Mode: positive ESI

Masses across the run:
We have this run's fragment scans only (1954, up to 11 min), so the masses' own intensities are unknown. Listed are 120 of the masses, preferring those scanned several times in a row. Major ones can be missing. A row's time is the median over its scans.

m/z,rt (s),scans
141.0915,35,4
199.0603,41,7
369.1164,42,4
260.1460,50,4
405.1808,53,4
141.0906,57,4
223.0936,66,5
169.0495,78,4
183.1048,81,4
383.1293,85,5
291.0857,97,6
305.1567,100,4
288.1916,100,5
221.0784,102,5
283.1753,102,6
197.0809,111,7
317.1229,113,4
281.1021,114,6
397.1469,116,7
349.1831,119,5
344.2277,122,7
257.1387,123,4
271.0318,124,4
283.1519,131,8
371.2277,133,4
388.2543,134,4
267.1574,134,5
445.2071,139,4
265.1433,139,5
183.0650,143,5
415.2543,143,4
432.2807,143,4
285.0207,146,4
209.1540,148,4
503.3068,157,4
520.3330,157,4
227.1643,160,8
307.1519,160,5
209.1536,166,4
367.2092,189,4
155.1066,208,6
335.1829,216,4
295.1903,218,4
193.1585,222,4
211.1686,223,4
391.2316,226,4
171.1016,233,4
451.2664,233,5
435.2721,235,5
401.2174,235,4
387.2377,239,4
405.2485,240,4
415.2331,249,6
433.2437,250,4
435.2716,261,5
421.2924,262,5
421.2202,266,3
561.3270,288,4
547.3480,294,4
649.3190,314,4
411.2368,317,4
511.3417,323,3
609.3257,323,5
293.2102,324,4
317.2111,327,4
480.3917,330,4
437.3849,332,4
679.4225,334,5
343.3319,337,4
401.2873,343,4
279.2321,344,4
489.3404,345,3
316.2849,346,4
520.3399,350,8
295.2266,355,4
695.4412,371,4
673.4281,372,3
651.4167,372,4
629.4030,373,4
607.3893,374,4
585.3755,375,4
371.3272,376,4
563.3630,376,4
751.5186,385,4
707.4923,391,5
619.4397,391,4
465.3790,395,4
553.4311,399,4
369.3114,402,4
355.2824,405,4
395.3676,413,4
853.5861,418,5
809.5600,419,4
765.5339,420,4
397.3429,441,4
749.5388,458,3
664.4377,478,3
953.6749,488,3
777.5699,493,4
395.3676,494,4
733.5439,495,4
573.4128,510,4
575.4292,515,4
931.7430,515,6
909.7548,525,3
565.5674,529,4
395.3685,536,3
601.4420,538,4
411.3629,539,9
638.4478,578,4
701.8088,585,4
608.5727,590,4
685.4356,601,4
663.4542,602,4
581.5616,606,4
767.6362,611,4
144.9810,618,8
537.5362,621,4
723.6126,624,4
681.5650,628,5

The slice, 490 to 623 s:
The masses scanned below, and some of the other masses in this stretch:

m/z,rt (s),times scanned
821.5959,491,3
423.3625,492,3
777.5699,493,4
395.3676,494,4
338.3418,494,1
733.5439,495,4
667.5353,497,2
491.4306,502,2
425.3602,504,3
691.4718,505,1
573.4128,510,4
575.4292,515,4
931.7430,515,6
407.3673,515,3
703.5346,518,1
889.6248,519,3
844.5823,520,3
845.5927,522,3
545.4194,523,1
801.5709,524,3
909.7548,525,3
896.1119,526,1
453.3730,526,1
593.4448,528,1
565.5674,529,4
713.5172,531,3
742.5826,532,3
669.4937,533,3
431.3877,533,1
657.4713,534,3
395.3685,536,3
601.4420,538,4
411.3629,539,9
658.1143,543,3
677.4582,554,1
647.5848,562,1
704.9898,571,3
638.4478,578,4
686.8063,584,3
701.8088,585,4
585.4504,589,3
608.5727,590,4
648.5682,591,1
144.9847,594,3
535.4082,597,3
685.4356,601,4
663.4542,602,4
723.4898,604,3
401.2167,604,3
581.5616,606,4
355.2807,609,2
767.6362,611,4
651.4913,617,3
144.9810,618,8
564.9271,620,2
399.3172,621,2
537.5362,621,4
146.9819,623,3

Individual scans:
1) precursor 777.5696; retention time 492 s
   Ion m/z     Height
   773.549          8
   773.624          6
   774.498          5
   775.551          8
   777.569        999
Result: Best ion formula, uncertain: C40H82NaO12+. This ion alone may not settle the call.

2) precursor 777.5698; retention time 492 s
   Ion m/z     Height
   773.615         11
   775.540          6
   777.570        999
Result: The ion is C40H82NaO12+. This ion alone may not settle the call.

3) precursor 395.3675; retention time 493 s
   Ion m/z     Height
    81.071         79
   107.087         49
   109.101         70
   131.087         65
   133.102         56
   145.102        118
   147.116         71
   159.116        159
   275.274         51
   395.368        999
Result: The ion is C29H47+. This scan alone may not settle the call. (p = 0.95).
Peak assignments: 109.101 C8H13+; 147.116 C11H15+; 159.116 C12H15+; 275.274 C20H35+; 395.368 C29H47+ (precursor)

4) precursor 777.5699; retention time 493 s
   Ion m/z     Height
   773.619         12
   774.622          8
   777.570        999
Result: The ion is C40H82NaO12+. This ion alone may not settle the call.

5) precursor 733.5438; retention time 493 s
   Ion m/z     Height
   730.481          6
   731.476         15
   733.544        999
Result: Best ion formula, uncertain: C38H78NaO11+. This ion alone may not settle the call.

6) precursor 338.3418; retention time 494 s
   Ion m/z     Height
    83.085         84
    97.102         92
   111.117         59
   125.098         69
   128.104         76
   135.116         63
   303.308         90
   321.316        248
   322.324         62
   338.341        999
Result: Probably FA 22:1 amide, C22H43NO, as [M+H]+. (p = 0.78).
Peak assignments: 83.085 C6H11+; 97.102 C7H13+; 111.117 C8H15+; 321.316 C22H41O+; 338.341 C22H44NO+ (precursor)

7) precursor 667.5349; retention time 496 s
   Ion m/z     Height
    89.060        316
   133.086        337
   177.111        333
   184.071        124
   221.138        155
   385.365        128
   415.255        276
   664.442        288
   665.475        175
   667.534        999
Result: By mass alone: 133.086 C6H13O3+, 89.060 C4H9O2+.

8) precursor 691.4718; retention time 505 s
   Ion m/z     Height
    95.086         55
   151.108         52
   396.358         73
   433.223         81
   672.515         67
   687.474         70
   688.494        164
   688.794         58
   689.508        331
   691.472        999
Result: By mass alone: 95.086 C7H11+.

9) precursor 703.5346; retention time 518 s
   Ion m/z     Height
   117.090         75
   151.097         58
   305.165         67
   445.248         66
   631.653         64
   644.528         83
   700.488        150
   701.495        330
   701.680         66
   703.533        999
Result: Unassigned.

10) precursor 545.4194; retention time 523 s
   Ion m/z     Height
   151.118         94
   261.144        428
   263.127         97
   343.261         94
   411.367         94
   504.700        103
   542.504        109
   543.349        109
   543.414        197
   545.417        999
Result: Best ion formula, uncertain: C34H57O5+.

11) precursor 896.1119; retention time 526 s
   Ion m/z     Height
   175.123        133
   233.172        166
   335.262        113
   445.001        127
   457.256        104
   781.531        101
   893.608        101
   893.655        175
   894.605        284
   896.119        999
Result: No confident match or formula.

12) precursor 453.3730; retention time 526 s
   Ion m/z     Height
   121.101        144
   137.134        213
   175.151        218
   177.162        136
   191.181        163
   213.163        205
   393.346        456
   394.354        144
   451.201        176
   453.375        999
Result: Best ion formula, uncertain: C31H49O2+.

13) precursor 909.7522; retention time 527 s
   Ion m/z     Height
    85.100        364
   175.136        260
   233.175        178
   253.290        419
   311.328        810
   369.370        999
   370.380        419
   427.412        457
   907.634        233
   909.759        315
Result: No confident match or formula.

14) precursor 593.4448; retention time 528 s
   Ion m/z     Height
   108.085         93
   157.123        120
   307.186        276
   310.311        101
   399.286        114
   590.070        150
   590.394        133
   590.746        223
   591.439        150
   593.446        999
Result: By mass alone: 157.123 C9H17O2+.

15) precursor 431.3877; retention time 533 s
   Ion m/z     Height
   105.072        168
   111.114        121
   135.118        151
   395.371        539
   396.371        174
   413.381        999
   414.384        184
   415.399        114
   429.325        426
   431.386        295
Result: The ion is C29H51O2+.

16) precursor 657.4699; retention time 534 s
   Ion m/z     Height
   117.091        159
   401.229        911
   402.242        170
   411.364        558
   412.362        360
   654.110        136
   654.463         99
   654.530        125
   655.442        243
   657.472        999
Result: Best ion formula, uncertain: C38H66NaO7+.

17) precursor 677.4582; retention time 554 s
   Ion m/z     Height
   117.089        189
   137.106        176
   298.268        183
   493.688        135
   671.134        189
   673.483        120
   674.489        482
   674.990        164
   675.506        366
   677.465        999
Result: No annotation.

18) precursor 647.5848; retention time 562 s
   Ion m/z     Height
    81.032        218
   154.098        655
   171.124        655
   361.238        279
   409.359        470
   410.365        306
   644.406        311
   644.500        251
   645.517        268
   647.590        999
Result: By mass alone: 171.124 C7H15N4O+.

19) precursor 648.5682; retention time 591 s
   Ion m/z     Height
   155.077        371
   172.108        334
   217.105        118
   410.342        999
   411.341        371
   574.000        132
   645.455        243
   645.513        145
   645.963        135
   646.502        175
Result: By mass alone: 172.108 C7H14N3O2+.

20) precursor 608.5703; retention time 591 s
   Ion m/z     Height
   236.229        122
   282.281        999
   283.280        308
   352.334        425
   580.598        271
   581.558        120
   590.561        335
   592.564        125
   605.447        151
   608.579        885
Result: Mass differences fit H2O to 590.561, HCN to 581.558.

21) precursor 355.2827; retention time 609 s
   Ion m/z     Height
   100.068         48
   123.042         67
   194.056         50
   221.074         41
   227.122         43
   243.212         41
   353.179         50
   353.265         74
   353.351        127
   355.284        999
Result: No confident match or formula.

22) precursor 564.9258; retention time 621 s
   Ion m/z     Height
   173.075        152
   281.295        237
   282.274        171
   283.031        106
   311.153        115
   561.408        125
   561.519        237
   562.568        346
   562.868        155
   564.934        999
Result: No annotation.

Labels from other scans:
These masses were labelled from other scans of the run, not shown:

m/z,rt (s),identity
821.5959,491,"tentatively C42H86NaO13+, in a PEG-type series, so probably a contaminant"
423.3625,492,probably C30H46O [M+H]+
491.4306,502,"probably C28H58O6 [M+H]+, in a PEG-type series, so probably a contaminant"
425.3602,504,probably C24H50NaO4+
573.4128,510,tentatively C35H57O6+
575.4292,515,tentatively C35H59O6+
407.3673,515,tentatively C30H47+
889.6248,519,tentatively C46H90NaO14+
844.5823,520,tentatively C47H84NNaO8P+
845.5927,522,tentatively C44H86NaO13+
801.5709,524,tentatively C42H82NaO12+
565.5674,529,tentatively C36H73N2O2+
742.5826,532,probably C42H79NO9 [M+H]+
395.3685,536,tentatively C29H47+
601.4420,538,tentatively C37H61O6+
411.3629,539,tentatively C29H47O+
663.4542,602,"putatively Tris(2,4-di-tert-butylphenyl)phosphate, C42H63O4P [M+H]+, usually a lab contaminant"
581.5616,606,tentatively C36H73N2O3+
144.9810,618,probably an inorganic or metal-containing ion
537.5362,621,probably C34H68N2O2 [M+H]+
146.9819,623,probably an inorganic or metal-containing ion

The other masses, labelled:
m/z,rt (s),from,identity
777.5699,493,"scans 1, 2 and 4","tentatively C40H82NaO12+, in a PEG-type series, so probably a contaminant"
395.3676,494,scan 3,probably C29H47+
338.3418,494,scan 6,"likely FA 22:1 amide, C22H43NO [M+H]+, usually a lab contaminant"
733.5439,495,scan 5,"tentatively C38H78NaO11+, in a PEG-type series, so probably a contaminant"
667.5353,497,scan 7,not assigned
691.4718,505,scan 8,not assigned
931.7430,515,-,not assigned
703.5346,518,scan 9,not assigned
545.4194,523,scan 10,tentatively C34H57O5+
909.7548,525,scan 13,not assigned
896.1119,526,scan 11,not assigned
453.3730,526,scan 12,tentatively C31H49O2+
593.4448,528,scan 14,not assigned
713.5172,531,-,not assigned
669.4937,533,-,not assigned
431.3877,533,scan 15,probably C29H51O2+
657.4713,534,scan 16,tentatively C38H66NaO7+
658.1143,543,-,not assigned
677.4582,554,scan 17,not assigned
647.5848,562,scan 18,not assigned
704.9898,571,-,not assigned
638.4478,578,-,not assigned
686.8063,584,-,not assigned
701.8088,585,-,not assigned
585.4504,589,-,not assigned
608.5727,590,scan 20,not assigned
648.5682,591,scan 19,not assigned
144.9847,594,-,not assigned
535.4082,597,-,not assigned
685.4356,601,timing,"probably [M+Na]+ of the molecule that gives 663.4542 (putatively Tris(2,4-di-tert-butylphenyl)phosphate), usually a lab contaminant"
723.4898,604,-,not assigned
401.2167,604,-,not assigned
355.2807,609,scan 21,not assigned
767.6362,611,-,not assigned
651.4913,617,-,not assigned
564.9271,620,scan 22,not assigned
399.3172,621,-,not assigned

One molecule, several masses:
- At 602 s, 2 masses probably come from one molecule, putatively Tris(2,4-di-tert-butylphenyl)phosphate (C42H63O4P), usually a lab contaminant: 663.4542 [M+H]+ and 685.4356 [M+Na]+.